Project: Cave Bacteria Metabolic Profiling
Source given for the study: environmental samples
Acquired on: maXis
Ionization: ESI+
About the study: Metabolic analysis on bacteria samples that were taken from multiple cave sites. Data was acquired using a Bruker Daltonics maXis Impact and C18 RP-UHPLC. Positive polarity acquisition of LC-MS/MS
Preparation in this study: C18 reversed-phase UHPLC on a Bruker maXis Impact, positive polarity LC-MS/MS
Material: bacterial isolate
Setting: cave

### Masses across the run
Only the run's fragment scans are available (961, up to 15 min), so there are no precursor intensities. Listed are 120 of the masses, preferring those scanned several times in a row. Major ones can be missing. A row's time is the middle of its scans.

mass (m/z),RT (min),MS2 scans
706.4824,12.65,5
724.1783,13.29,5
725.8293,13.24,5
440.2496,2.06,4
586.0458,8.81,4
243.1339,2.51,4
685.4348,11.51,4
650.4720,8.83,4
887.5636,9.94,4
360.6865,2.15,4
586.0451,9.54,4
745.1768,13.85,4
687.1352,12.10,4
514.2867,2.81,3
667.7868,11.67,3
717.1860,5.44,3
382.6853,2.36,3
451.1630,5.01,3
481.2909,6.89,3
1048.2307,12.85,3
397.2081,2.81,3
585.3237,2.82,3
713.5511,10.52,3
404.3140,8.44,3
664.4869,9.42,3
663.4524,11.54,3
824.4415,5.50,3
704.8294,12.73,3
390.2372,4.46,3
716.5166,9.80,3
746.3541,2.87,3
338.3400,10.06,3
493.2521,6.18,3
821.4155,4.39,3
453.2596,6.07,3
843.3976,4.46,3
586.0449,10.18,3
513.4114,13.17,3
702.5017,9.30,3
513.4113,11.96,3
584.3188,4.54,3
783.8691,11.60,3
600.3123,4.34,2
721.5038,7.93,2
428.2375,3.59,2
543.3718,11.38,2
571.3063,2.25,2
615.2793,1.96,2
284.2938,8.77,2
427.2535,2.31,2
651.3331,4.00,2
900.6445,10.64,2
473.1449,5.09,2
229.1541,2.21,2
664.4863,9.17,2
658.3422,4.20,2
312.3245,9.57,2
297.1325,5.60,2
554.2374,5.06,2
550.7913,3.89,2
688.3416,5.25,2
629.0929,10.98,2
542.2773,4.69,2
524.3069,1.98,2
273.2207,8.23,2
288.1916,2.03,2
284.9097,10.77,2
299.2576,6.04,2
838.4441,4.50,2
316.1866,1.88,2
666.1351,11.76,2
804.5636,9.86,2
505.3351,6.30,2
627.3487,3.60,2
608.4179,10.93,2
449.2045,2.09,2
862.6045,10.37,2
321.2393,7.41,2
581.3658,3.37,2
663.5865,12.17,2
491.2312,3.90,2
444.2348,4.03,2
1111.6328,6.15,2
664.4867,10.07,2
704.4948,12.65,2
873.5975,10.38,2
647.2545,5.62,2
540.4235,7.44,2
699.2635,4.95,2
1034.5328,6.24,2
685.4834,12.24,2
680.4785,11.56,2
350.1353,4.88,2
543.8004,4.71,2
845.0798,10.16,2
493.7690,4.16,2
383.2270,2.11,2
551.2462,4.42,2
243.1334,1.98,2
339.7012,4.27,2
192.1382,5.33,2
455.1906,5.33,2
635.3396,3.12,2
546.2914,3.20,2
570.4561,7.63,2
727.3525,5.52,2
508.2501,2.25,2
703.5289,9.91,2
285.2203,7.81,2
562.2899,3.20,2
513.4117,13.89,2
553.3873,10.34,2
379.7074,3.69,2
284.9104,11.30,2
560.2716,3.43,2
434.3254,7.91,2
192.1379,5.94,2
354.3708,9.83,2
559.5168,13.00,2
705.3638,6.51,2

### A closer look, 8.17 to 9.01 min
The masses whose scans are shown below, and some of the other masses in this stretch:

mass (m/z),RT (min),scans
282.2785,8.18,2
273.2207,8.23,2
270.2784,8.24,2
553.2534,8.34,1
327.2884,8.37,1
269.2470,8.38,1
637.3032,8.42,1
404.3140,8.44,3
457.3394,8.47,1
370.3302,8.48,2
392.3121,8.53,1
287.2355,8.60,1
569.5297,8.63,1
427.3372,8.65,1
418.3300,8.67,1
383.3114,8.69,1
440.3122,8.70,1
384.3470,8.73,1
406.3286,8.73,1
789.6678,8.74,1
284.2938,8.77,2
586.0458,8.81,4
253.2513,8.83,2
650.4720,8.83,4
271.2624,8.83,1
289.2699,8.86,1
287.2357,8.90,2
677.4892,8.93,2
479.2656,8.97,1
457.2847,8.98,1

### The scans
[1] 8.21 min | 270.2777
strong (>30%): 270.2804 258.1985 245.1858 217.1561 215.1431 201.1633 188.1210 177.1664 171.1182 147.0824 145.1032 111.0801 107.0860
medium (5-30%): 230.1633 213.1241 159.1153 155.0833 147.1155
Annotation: Tentative composition C17H36NO+. This scan alone may not settle the call. Much of the strong signal is not assigned to this ion.

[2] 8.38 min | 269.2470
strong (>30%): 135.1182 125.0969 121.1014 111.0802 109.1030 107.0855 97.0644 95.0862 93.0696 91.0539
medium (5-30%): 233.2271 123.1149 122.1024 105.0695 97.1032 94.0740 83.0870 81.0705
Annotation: Composition C17H33O2+; not identified further. Estimated probability 1.00.
Peaks: 81.0705: C6H9+ | 83.0870: C6H11+ | 91.0539: C7H7+ | 93.0696: C7H9+ | 95.0862: C7H11+ | 97.0644: C6H9O+ | 105.0695: C8H9+ | 107.0855: C8H11+ | 109.1030: C8H13+ | 111.0802: C7H11O+ | 121.1014: C9H13+ | 125.0969: C8H13O+ | 135.1182: C10H15+ | 233.2271: C17H29+

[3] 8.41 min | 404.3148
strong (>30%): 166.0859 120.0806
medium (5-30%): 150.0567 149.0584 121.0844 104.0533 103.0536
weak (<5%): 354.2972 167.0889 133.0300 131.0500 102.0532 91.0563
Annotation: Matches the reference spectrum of Phe-C16:0. Formula C25H41NO3, ion [M+H]+, structure CCCCCCCCCCCCCCCC(=O)NC(Cc1ccccc1)C(=O)O. Ambiguous: FA 16:0 amide of phenylalanine fits too.
Peaks: 103.0536: C8H7+ | 120.0806: C8H10N+ | 131.0500: C9H7O+ | 149.0584: C9H9O2+ | 150.0567: C8H8NO2+ | 166.0859: C9H12NO2+

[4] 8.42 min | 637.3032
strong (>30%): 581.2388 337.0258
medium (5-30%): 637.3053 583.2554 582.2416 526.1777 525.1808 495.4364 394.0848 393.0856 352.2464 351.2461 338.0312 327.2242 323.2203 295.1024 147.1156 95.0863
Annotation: Tentative composition C23H46N6NaO13+. Estimated probability 0.69.
Peaks: 95.0863: C7H11+ | 394.0848: C9H17N5NaO11+ | 525.1808: C15H30N6NaO13+ | 581.2388: C19H38N6NaO13+ | 637.3053: C23H46N6NaO13+ (precursor)
Chance of each structure for C23H46N6O13 [M+Na]+: Neomycin, NCC1OC(OC2C(CO)OC(OC3C(O)C(N)CC(N)C3OC3OC(CN)C(O)C(O)C3N)C2O)C(N)C(O)C1O, p=0.25 | other, p=0.75

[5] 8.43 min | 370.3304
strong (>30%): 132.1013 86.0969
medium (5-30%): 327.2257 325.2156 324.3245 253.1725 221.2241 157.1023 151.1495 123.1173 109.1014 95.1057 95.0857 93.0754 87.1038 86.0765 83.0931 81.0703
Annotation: Composition C22H44NO3+; not identified further. Estimated probability 1.00.
Peaks: 81.0703: C6H9+ | 86.0969: C5H12N+ | 95.0857: C7H11+ | 109.1014: C8H13+ | 123.1173: C9H15+ | 132.1013: C6H14NO2+ | 151.1495: C11H19+ | 157.1023: C12H13+ | 221.2241: C16H29+ | 324.3245: C21H42NO+

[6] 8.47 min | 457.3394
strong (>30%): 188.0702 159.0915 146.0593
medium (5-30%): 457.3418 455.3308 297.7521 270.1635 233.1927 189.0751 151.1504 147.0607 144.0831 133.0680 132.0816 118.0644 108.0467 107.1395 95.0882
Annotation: Ion C28H45N2O3+, likely [M+H]+ of C28H44N2O3; structure open. Estimated probability 0.89. Likely class: Carboxylic acids and derivatives.
Peaks: 118.0644: C8H8N+ | 132.0816: C9H10N+ | 146.0593: C9H8NO+ | 159.0915: C10H11N2+ | 188.0702: C11H10NO2+ | 233.1927: C16H25O+ | 457.3418: C28H45N2O3+ (precursor)

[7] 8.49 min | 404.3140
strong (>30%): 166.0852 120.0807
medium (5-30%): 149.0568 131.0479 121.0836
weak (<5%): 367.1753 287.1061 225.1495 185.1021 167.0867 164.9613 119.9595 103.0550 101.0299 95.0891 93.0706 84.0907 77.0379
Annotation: Tentative: Phe-C16:0 (C25H41NO3, [M+H]+), CCCCCCCCCCCCCCCC(=O)NC(Cc1ccccc1)C(=O)O, or a close isomer. Alternative with the same formula: FA 16:0 amide of phenylalanine.
Peaks: 103.0550: C8H7+ | 120.0807: C8H10N+ | 131.0479: C9H7O+ | 166.0852: C9H12NO2+

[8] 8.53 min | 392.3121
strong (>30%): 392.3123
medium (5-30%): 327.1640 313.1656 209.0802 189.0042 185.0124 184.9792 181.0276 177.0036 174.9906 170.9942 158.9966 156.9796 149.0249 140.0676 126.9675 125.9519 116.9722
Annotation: Composition C22H43NNaO3+; not identified further. Another ion of the same compound would help confirm this.

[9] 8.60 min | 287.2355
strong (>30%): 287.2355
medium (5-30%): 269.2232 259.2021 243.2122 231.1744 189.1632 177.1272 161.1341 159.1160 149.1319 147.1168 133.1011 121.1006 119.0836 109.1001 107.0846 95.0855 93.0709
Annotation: Composition C20H31O+; not identified further. Estimated probability 0.95.
Peaks: 93.0709: C7H9+ | 95.0855: C7H11+ | 107.0846: C8H11+ | 109.1001: C8H13+ | 121.1006: C9H13+ | 133.1011: C10H13+ | 147.1168: C11H15+ | 149.1319: C11H17+ | 159.1160: C12H15+ | 161.1341: C12H17+ | 177.1272: C12H17O+ | 189.1632: C14H21+ | 231.1744: C16H23O+ | 243.2122: C18H27+ | 269.2232: C20H29+ | 287.2355: C20H31O+ (precursor)

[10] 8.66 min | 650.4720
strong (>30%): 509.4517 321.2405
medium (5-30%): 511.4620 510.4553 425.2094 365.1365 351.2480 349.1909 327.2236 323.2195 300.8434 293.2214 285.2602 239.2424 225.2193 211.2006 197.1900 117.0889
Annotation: Lipid: PE 29:0 (C34H68NO8P, [M+H]+). Only the total of carbons and double bonds is known.
Peaks: 197.1900: C13H25O+ | 225.2193: C15H29O+ | 285.2602: C21H33+ | 293.2214: C15H34O3P+ | 321.2405: C20H33O3+ | 323.2195: C19H31O4+ | 349.1909: C20H30O3P+

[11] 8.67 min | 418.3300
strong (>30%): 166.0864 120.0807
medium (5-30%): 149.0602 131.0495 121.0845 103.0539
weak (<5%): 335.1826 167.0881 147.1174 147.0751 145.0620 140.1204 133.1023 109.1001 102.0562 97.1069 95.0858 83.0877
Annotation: Tentative: Phe-C17:0 (C26H43NO3, [M+H]+), CCCCCCCCCCCCCCCCC(=O)NC(Cc1ccccc1)C(=O)O, or a close isomer. Branching and double-bond position are not determined by this spectrum.
Peaks: 95.0858: C7H11+ | 103.0539: C8H7+ | 109.1001: C8H13+ | 120.0807: C8H10N+ | 131.0495: C9H7O+ | 149.0602: C9H9O2+ | 166.0864: C9H12NO2+

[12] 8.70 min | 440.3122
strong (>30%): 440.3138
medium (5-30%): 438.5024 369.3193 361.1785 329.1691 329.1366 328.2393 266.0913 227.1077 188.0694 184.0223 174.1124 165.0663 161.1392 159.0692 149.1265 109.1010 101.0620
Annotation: Appears at about the same time as scan 11, and the two masses fit one molecule, C26H43NO3, as [M+H]+ there and [M+Na]+ here. The ion is then C26H43NNaO3+.
Peaks: 109.1010: C8H13+ | 174.1124: C8H16NO3+ | 227.1077: C15H15O2+ | 369.3193: C26H41O+ | 440.3138: C26H43NNaO3+ (precursor)

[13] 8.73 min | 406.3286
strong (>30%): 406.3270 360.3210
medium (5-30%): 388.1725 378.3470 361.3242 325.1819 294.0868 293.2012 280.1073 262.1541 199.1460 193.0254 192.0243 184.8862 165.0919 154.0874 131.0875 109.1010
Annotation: Tentative composition C25H44NO3+. This scan alone may not settle the call.

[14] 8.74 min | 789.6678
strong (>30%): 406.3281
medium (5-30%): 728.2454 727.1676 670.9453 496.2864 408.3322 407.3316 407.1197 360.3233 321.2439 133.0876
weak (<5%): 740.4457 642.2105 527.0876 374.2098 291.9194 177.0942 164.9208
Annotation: Ion C46H90N2NaO6+, likely [2M+Na]+ of C23H45NO3; structure open. Estimated probability 0.93. Likely class: Carboxylic acids and derivatives. Another ion of the same compound would help confirm this.
Peaks: 408.3322: C21H46NO6+

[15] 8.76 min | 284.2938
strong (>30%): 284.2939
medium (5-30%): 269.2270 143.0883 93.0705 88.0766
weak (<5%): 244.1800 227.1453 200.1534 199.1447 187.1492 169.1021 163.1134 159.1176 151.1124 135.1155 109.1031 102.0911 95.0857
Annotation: Tentative composition C18H38NO+. This scan alone may not settle the call.

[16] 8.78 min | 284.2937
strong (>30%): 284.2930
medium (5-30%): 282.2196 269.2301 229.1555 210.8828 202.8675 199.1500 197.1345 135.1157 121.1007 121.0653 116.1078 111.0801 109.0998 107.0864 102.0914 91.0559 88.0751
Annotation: Tentative composition C18H38NO+.

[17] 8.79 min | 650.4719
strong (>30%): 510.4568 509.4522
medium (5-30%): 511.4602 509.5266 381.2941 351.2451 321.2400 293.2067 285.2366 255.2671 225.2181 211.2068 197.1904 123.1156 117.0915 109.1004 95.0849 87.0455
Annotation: Fragments are those of a phosphatidylethanolamine. Mass fits PE 29:0, C34H68NO8P, as [M+H]+.
Peaks: 87.0455: C4H7O2+ | 95.0849: C7H11+ | 109.1004: C8H13+ | 117.0915: C6H13O2+ | 123.1156: C9H15+ | 197.1904: C13H25O+ | 211.2068: C14H27O+ | 255.2671: C17H35O+ | 321.2400: C20H33O3+

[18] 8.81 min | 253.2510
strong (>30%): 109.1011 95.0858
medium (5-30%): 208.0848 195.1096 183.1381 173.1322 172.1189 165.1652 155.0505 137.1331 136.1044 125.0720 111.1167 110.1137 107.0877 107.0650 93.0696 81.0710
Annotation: Tentative composition C17H33O+. Another ion of the same compound would help confirm this. Estimated probability 0.69.
Peaks: 81.0710: C6H9+ | 93.0696: C7H9+ | 95.0858: C7H11+ | 109.1011: C8H13+ | 111.1167: C8H15+ | 137.1331: C10H17+ | 165.1652: C12H21+

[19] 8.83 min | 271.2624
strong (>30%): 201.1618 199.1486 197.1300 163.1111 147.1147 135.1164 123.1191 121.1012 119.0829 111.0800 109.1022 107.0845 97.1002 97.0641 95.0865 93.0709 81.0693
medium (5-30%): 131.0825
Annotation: Tentative composition C17H35O2+. Much of the strong signal is not assigned to this ion.

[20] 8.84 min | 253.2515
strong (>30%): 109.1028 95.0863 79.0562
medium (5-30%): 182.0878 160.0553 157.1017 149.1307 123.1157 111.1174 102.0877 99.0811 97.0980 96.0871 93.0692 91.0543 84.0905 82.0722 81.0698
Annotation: Tentative composition C17H33O+. Estimated probability 0.58.
Peaks: 81.0698: C6H9+ | 93.0692: C7H9+ | 95.0863: C7H11+ | 99.0811: C6H11O+ | 109.1028: C8H13+ | 111.1174: C8H15+ | 123.1157: C9H15+

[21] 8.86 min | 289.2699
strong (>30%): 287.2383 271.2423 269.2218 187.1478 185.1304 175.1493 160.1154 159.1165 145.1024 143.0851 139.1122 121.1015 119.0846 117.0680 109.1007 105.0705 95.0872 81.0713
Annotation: Tentative composition C17H37O3+. Another ion of the same compound would help confirm this. Much of the strong signal is not assigned to this ion.

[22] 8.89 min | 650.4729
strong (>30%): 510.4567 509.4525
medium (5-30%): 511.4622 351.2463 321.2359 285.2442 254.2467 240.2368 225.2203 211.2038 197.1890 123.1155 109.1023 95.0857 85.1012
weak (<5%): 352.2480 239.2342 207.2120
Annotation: [M+H]+ of PE 29:0, C34H68NO8P (rule-based lipid annotation).
Peaks: 85.1012: C6H13+ | 95.0857: C7H11+ | 109.1023: C8H13+ | 123.1155: C9H15+ | 197.1890: C13H25O+ | 207.2120: C15H27+ | 211.2038: C14H27O+ | 225.2203: C15H29O+ | 239.2342: C16H31O+ | 254.2467: C16H32NO+ | 285.2442: C17H33O3+ | 509.4525: C32H61O4+

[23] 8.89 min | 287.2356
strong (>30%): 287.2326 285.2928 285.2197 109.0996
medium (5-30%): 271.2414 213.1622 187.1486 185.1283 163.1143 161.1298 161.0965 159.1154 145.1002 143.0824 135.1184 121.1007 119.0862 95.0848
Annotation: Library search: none. Formula: undetermined. By mass alone: 135.1184 C10H15+.

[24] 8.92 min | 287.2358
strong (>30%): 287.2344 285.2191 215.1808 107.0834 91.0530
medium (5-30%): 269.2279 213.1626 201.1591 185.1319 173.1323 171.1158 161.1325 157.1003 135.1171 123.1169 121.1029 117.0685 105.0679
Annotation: Composition C20H31O+; not identified further. Estimated probability 0.98.
Peaks: 91.0530: C7H7+ | 117.0685: C9H9+ | 121.1029: C9H13+ | 123.1169: C9H15+ | 135.1171: C10H15+ | 157.1003: C12H13+ | 161.1325: C12H17+ | 171.1158: C13H15+ | 173.1323: C13H17+ | 185.1319: C14H17+ | 213.1626: C16H21+ | 215.1808: C16H23+ | 269.2279: C20H29+ | 287.2344: C20H31O+ (precursor)

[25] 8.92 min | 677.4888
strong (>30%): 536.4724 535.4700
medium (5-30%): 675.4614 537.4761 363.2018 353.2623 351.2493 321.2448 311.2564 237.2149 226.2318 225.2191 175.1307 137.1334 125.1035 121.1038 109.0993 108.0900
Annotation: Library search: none. Formula: undetermined. Losses from the precursor: C2H8NO4P to 536.4724. By mass alone: 137.1334 C10H17+.

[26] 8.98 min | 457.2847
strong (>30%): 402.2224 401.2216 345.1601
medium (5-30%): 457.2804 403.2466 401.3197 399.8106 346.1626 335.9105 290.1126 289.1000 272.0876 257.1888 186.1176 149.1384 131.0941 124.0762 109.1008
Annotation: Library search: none. Formula: undetermined. Losses from the precursor: C4H8 to 401.2216. By mass alone: 149.1384 C5H17N4O+.

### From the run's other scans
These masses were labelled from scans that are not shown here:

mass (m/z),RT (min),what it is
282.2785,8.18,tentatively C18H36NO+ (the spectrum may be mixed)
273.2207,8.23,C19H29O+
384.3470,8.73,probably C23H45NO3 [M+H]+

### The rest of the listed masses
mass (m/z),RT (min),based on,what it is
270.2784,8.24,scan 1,tentatively C17H36NO+ (the spectrum may be mixed)
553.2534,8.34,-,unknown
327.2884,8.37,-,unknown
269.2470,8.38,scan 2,C17H33O2+
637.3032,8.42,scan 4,tentatively C23H46N6NaO13+
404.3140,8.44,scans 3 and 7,"putatively Phe-C16:0 or an isomer, C25H41NO3 [M+H]+"
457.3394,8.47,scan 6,probably C28H44N2O3 [M+H]+
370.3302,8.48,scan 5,C22H44NO3+
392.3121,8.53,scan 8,probably C22H43NNaO3+
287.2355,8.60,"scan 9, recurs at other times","C20H31O+ (perhaps background, or a peak's tail)"
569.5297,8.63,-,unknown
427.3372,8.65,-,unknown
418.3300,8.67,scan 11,"tentatively Phe-C17:0 or an isomer, C26H43NO3 [M+H]+"
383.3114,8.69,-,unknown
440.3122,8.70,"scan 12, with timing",probably [M+Na]+ of the molecule that gives 418.3300 (tentatively Phe-C17:0 or an isomer)
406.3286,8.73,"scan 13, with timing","tentatively C25H44NO3+, though it may just be [M+Na]+ of the molecule that gives 384.3470 (C23H45NO3)"
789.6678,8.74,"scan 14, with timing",probably [2M+Na]+ of the molecule that gives 384.3470 (C23H45NO3)
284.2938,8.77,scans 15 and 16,tentatively C18H38NO+
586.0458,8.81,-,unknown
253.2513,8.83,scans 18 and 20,tentatively C17H33O+
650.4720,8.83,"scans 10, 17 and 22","PE 29:0, C34H68NO8P [M+H]+"
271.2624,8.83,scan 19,tentatively C17H35O2+ (the spectrum may be mixed)
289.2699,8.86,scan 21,tentatively C17H37O3+ (the spectrum may be mixed)
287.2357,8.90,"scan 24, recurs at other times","C20H31O+ (perhaps background, or a peak's tail)"
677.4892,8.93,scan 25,unknown
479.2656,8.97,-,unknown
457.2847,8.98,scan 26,unknown

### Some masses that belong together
- At 8.67 min, 2 masses probably come from one molecule, tentatively Phe-C17:0 or an isomer (C26H43NO3): 418.3300 [M+H]+ and 440.3122 [M+Na]+.
- At 8.73 min, 2 masses probably come from one molecule, C23H45NO3: 384.3470 [M+H]+ and 789.6678 [2M+Na]+.